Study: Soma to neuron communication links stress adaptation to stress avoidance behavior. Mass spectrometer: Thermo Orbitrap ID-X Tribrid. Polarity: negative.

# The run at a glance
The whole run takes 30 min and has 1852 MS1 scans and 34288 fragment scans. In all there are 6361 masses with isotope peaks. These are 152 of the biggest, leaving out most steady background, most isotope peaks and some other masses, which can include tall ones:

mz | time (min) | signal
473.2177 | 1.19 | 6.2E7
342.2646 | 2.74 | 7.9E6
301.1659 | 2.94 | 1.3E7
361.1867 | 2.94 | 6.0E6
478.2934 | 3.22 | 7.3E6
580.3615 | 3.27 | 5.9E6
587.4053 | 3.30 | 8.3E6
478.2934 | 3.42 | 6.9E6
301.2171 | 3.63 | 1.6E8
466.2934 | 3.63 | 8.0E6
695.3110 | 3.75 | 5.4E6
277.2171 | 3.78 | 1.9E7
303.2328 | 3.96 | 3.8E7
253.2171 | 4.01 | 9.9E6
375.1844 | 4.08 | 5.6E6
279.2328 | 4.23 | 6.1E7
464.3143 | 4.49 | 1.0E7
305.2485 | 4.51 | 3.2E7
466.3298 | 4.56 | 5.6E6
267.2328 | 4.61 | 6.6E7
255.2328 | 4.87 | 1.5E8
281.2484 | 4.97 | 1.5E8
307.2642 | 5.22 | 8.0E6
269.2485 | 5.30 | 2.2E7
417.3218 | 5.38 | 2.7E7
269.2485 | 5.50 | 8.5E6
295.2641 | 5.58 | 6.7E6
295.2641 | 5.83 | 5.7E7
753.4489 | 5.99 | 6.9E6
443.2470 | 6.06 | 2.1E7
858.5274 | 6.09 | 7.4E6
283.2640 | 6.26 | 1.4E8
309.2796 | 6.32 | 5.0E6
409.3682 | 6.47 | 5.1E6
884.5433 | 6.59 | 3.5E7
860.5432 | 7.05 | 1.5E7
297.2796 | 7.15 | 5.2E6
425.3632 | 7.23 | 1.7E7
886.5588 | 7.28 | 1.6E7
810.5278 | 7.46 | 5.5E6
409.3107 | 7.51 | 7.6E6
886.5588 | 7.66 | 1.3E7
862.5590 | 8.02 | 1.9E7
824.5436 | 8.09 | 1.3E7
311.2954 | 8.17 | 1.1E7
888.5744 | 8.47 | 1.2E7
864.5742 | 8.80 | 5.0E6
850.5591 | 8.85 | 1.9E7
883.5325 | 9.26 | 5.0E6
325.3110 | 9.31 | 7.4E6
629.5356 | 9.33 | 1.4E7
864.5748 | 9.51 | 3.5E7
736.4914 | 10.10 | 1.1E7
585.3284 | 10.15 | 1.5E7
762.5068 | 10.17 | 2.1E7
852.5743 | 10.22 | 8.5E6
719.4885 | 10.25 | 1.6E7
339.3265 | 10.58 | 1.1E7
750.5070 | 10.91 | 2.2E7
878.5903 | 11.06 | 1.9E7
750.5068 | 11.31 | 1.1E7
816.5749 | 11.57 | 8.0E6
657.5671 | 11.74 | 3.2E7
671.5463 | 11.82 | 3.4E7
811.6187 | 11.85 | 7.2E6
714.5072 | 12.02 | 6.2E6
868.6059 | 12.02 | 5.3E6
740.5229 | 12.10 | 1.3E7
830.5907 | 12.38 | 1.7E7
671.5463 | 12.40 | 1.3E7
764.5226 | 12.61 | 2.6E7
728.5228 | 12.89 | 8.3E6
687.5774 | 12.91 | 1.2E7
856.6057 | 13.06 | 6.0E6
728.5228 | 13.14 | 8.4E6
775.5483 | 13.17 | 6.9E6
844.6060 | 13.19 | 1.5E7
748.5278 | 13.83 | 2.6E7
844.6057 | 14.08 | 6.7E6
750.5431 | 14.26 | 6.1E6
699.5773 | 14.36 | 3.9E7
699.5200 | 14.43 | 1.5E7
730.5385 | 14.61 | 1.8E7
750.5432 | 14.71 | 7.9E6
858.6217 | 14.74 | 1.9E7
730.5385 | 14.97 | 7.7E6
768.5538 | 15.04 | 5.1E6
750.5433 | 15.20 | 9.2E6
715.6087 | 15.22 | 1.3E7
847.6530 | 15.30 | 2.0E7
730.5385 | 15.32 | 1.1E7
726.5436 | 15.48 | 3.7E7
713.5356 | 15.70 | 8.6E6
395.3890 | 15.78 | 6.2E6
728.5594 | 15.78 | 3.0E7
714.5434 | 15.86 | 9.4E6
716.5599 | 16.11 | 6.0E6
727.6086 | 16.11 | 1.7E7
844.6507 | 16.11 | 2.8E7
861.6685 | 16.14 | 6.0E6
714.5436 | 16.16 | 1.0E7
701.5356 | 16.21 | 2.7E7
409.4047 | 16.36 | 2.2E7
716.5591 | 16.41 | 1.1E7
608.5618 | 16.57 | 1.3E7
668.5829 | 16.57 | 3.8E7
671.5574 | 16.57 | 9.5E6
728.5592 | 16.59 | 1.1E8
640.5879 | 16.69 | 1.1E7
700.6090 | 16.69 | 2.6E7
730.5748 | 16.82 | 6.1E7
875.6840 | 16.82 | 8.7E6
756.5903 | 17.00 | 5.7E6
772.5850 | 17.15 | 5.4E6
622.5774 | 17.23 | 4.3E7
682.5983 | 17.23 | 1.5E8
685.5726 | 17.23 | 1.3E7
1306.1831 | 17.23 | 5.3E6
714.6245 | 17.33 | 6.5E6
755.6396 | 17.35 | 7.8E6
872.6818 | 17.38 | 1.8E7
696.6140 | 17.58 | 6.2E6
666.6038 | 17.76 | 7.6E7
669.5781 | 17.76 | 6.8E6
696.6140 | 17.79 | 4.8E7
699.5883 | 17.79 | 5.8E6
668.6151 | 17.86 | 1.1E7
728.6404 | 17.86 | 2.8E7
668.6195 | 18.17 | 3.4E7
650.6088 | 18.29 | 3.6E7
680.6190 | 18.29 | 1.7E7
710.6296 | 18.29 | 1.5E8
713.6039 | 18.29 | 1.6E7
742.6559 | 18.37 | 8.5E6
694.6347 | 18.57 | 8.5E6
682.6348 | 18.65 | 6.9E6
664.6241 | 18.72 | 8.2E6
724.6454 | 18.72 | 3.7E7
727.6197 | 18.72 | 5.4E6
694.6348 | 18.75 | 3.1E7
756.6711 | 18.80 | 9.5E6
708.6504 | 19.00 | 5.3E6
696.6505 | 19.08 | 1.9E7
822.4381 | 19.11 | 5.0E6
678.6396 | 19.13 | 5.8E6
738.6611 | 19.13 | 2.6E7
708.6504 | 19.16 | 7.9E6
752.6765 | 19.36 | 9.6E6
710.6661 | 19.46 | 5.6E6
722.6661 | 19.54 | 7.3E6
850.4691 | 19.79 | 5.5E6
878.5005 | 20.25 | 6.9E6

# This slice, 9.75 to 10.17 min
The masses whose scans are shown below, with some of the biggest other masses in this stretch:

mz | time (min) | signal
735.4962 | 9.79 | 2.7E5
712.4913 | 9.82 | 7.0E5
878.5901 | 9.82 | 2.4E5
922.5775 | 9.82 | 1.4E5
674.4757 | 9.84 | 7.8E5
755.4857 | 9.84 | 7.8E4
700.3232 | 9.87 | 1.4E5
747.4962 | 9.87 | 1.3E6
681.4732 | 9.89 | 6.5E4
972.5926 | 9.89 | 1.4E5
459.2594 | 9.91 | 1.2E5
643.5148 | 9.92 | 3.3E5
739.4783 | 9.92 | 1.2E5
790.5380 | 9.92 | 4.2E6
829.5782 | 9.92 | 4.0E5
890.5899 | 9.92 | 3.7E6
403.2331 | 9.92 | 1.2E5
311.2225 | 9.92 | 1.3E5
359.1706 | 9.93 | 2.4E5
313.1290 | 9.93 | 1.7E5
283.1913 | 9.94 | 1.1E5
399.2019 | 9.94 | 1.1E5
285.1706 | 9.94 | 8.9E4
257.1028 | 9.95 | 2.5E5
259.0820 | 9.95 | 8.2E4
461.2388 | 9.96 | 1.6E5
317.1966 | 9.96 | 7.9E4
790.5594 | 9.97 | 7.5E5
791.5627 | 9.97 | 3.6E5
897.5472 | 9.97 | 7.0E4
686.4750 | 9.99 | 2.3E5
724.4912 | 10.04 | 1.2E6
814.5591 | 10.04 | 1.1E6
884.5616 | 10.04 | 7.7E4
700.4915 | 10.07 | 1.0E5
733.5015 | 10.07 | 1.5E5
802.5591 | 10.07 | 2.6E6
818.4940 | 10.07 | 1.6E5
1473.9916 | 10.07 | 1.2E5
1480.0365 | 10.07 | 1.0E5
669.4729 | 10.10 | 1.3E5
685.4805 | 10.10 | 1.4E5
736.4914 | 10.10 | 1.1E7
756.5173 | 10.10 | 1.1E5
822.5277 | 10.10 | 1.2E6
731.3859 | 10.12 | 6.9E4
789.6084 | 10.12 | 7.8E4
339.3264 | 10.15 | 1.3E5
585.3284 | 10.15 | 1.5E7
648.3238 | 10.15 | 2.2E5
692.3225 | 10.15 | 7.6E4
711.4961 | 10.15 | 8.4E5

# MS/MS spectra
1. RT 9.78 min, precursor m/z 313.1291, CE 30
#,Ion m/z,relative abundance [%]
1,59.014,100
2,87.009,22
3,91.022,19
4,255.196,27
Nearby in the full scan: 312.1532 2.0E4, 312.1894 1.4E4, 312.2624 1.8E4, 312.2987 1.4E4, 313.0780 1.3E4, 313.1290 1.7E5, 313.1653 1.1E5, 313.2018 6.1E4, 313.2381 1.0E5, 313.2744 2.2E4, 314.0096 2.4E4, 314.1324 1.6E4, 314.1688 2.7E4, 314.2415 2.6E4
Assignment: Tentative composition C15H21O7-. A better scan would help confirm this. The spectrum may be mixed.
Peaks:
87.009 = C3H3O3-
59.014 = C2H3O2-

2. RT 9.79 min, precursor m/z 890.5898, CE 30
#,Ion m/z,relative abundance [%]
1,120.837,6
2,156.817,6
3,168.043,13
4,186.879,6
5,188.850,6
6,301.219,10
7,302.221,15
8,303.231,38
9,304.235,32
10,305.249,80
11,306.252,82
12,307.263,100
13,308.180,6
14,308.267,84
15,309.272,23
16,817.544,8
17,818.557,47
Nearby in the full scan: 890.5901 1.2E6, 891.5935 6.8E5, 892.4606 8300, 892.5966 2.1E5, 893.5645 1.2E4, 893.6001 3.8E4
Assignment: Tentative composition C50H85NO10P-.

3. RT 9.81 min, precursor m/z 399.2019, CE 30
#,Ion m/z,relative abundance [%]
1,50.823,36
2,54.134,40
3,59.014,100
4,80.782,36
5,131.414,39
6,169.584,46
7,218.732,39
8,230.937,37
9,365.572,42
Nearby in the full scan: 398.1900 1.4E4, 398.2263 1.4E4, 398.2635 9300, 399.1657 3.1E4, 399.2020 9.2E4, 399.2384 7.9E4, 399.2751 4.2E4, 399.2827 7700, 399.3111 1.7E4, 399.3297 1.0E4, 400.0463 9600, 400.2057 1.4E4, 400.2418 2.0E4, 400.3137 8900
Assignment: The ion is C20H31O8-. A better scan would help confirm this. Much of the strong signal is not assigned to this ion. The spectrum may be mixed.

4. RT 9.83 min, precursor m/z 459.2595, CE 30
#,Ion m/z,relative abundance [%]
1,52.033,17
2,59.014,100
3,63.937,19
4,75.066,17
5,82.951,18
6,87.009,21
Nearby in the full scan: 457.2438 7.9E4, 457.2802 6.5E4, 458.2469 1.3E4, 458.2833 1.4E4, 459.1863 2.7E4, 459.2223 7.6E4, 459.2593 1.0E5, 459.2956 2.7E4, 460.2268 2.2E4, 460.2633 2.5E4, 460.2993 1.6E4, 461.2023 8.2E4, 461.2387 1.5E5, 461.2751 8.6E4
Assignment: Tentative composition C23H39O9-. A better scan would help confirm this. The spectrum may be mixed.
Peaks:
87.009 = C3H3O3-
59.014 = C2H3O2-

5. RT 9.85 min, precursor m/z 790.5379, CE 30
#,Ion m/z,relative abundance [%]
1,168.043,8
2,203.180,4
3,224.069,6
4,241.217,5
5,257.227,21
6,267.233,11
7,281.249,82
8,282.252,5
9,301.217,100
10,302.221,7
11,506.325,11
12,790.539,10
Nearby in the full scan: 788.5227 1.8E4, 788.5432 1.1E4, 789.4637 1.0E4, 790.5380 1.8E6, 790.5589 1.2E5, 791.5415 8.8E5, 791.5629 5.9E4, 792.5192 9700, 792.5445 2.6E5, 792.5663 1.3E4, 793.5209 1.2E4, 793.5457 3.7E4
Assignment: The ion is C45H77NO8P-. Class: Glycerophospholipids.
Peaks:
790.539 = precursor
506.325 = C25H49NO7P-
301.217 = C20H29O2-
281.249 = C18H33O2-
267.233 = C17H31O2-
257.227 = C19H29-
241.217 = C15H29O2-
224.069 = C7H15NO5P-
203.180 = C15H23-
168.043 = C4H11NO4P-

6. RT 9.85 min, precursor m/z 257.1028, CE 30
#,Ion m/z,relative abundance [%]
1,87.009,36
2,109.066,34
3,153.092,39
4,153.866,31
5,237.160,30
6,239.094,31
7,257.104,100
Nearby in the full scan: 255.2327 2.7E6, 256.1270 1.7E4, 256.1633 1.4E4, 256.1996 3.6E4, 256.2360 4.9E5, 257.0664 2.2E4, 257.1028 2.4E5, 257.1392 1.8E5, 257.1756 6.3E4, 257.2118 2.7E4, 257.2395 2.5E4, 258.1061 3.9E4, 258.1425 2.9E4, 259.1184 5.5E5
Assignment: The ion is C12H17O6-.
Peaks:
257.104 = precursor
153.092 = C9H13O2- loss of C3H4O4
109.066 = C7H9O- loss of C5H8O5
87.009 = C3H3O3- loss of C9H14O3

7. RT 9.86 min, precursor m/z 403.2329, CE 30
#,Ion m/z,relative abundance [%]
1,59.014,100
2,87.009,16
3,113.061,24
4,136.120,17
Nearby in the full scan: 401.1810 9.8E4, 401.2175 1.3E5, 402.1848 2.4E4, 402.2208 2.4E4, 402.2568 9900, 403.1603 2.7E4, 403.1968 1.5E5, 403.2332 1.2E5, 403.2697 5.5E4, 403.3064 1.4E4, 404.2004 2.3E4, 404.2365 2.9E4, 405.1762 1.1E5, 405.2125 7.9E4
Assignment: The ion is C20H35O8-.
Peaks:
113.061 = C6H9O2-
87.009 = C3H3O3-
59.014 = C2H3O2-

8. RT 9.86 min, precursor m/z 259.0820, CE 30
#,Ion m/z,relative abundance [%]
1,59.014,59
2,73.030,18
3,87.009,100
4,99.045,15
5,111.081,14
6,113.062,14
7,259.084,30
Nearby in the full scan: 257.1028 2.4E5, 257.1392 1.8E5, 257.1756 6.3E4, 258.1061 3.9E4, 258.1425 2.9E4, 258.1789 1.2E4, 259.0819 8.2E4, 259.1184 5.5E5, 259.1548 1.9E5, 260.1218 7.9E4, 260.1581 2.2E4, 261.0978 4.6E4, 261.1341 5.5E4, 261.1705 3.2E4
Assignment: The ion is C11H15O7-.
Peaks:
259.084 = precursor
113.062 = C6H9O2- loss of C5H6O5
111.081 = C7H11O- loss of C4H4O6
99.045 = C5H7O2- loss of C6H8O5
87.009 = C3H3O3- loss of C8H12O4
73.030 = C3H5O2- loss of C8H10O5
59.014 = C2H3O2-

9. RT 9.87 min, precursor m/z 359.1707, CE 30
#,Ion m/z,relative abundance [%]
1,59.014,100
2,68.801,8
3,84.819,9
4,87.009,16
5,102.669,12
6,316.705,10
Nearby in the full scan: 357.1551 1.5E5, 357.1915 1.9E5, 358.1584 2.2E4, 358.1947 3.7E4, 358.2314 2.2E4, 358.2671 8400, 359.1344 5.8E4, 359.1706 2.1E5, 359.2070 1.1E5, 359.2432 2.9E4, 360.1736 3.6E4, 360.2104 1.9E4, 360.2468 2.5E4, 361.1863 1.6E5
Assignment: The ion is C17H27O8-.
Peaks:
87.009 = C3H3O3-
59.014 = C2H3O2-

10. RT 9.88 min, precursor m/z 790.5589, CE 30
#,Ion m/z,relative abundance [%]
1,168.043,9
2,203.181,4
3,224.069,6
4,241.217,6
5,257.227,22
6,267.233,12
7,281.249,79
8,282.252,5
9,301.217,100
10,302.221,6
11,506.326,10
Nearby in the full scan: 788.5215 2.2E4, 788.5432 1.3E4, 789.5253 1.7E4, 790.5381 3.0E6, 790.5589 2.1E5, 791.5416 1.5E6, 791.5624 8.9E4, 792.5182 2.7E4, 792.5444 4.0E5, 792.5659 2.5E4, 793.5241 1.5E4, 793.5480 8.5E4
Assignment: The ion is C42H81NO10P-. Class: Glycerophospholipids.
Peaks:
506.326 = C25H49NO7P-
301.217 = C20H29O2-
281.249 = C18H33O2-
267.233 = C17H31O2-
257.227 = C19H29-
241.217 = C15H29O2-
224.069 = C7H15NO5P-
203.181 = C15H23-
168.043 = C4H11NO4P-

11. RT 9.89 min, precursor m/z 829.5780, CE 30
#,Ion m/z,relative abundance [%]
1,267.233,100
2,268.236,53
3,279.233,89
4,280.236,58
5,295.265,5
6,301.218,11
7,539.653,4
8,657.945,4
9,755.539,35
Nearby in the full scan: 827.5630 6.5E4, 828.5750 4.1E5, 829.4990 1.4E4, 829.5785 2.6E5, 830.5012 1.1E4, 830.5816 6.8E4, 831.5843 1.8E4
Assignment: Tentative composition C45H83NO10P-.

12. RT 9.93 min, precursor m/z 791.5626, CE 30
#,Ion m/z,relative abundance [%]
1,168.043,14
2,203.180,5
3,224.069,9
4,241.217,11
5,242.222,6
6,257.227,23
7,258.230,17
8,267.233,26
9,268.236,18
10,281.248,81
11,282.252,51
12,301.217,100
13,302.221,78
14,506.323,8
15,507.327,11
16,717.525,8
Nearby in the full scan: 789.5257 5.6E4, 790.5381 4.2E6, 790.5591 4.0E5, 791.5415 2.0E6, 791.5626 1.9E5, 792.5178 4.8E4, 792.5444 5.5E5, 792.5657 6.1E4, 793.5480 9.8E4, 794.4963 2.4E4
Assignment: The ion is C42H81NO10P-. Class: Glycerophospholipids. The selected precursor is its M+1 isotope peak. The spectrum may be mixed.

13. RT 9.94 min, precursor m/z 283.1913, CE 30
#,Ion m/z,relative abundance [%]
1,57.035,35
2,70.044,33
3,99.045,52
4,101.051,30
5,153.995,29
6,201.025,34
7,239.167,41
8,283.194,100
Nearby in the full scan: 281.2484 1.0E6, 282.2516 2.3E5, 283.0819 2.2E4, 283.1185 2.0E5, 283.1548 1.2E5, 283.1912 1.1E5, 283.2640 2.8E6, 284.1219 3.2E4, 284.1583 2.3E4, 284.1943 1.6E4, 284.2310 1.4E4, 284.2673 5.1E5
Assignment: The ion is C16H27O4-. A better scan would help confirm this. The spectrum may be mixed.

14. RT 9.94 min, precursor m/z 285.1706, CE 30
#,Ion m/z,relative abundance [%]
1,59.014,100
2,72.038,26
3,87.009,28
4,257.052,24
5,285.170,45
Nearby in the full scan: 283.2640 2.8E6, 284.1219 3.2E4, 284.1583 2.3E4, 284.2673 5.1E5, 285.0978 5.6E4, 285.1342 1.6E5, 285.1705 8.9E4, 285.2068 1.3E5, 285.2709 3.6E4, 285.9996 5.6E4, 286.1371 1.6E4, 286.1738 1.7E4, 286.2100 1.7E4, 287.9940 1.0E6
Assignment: Tentative composition C15H25O5-. The spectrum may be mixed.
Peaks:
285.170 = precursor
87.009 = C3H3O3- loss of C12H22O2
59.014 = C2H3O2-

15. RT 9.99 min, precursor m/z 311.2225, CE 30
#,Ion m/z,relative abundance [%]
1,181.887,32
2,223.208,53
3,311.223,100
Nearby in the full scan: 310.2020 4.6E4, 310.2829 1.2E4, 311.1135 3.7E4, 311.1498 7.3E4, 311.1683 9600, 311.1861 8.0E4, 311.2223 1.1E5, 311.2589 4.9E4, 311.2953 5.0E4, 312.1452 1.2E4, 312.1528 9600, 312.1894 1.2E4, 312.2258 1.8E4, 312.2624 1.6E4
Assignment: The ion is C18H31O4-. A better scan would help confirm this. The spectrum may be mixed.

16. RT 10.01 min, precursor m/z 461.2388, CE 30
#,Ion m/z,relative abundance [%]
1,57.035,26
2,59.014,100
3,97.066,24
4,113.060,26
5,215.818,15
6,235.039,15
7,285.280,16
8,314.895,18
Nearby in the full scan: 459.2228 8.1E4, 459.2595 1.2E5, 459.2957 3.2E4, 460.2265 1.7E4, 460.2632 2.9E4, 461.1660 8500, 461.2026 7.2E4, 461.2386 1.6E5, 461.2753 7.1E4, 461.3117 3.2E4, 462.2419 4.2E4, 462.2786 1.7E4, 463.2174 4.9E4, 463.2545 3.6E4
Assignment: Tentative composition C22H37O10-. The spectrum may be mixed.
Peaks:
113.060 = C6H9O2-
97.066 = C6H9O-
59.014 = C2H3O2-
57.035 = C3H5O-

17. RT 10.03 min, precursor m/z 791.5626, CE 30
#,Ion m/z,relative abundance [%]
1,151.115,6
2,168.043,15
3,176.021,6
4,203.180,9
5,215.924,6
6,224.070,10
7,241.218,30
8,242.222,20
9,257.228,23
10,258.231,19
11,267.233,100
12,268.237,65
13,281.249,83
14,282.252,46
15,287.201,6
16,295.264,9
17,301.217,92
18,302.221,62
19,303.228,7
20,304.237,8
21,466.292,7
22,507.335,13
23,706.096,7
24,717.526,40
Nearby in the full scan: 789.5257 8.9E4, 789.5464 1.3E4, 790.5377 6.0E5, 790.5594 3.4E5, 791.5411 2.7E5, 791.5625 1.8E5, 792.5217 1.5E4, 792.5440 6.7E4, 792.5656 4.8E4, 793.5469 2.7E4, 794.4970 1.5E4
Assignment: The ion is C42H81NO10P-. Class: Glycerophospholipids. The selected precursor is its M+1 isotope peak. The spectrum may be mixed.

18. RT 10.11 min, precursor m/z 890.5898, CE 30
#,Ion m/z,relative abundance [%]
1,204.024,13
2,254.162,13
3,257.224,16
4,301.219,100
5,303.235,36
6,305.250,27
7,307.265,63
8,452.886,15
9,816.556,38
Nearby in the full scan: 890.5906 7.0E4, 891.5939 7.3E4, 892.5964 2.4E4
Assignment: [M+CH3COO]- of PC 20:2_20:5, C48H82NO8P (rule-based lipid annotation).
Peaks:
816.556 = C47H79NO8P- loss of C3H6O2
307.265 = C20H35O2-

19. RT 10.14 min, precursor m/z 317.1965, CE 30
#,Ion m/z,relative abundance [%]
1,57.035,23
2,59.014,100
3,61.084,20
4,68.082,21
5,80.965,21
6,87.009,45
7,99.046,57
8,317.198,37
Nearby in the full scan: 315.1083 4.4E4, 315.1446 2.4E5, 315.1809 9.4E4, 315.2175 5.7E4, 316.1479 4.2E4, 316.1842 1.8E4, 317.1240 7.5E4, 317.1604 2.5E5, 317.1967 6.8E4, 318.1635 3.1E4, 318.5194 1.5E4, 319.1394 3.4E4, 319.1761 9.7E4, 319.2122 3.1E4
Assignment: The ion is C16H29O6-.
Peaks:
317.198 = precursor
99.046 = C5H7O2-
87.009 = C3H3O3-
59.014 = C2H3O2-
57.035 = C3H5O-

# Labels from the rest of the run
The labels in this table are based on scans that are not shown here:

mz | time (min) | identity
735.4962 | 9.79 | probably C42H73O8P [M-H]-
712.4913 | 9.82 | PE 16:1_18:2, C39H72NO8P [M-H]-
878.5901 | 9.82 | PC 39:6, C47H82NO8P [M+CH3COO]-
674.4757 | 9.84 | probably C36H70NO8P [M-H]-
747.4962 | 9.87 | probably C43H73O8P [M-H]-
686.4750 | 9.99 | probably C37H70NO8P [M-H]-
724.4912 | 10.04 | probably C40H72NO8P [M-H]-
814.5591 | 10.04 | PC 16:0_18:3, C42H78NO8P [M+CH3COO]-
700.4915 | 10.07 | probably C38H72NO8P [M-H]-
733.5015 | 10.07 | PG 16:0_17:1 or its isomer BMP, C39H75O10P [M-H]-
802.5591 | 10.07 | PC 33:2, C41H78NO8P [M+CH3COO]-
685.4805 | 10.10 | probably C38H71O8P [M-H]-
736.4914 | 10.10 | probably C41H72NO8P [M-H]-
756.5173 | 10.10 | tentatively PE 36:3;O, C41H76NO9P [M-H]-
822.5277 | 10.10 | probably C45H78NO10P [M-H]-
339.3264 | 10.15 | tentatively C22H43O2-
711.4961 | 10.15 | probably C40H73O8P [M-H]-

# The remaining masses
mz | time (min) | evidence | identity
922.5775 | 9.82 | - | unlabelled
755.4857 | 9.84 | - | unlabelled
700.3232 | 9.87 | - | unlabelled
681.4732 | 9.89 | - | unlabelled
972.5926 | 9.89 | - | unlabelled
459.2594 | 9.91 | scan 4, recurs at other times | tentatively C23H39O9- (the spectrum may be mixed) (perhaps background, or a peak's tail)
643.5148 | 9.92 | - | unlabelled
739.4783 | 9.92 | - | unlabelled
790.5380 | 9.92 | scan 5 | C45H77NO8P-
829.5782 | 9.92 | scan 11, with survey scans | probably an isotope peak of 828.5748
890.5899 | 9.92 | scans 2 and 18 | PC 20:2_20:5, C48H82NO8P [M+CH3COO]-
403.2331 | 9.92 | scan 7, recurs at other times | C20H35O8- (perhaps background, or a peak's tail)
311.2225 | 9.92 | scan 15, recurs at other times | probably C18H31O4- (the spectrum may be mixed) (perhaps background, or a peak's tail)
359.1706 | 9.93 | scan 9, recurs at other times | C17H27O8- (perhaps background, or a peak's tail)
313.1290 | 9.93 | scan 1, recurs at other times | tentatively C15H21O7- (the spectrum may be mixed) (perhaps background, or a peak's tail)
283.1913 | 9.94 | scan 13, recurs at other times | probably C16H27O4- (the spectrum may be mixed) (perhaps background, or a peak's tail)
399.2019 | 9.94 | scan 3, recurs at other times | probably C20H31O8- (the spectrum may be mixed) (perhaps background, or a peak's tail)
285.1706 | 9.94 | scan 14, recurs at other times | tentatively C15H25O5- (the spectrum may be mixed) (perhaps background, or a peak's tail)
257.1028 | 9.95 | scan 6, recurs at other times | C12H17O6- (perhaps background, or a peak's tail)
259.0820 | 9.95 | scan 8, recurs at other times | C11H15O7- (perhaps background, or a peak's tail)
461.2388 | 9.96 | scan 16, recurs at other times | tentatively C22H37O10- (the spectrum may be mixed) (perhaps background, or a peak's tail)
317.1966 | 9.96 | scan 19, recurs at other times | C16H29O6- (perhaps background, or a peak's tail)
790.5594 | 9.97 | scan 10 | C42H81NO10P-
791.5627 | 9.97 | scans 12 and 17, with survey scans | probably an isotope peak of 790.5594
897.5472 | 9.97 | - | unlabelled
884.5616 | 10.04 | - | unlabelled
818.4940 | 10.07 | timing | probably [M-H+CH3COONa]- of the molecule that gives 736.4914 (C41H72NO8P)
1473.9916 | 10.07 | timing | probably [2M-H]- of the molecule that gives 736.4914 (C41H72NO8P)
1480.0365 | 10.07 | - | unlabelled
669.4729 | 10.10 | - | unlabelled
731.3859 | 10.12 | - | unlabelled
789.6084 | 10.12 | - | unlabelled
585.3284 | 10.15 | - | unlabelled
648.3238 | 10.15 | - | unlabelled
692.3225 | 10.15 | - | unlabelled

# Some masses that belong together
- At 10.10 min, 3 masses probably come from one molecule, C41H72NO8P: 736.4914 [M-H]-, 818.4940 [M-H+CH3COONa]- and 1473.9916 [2M-H]-.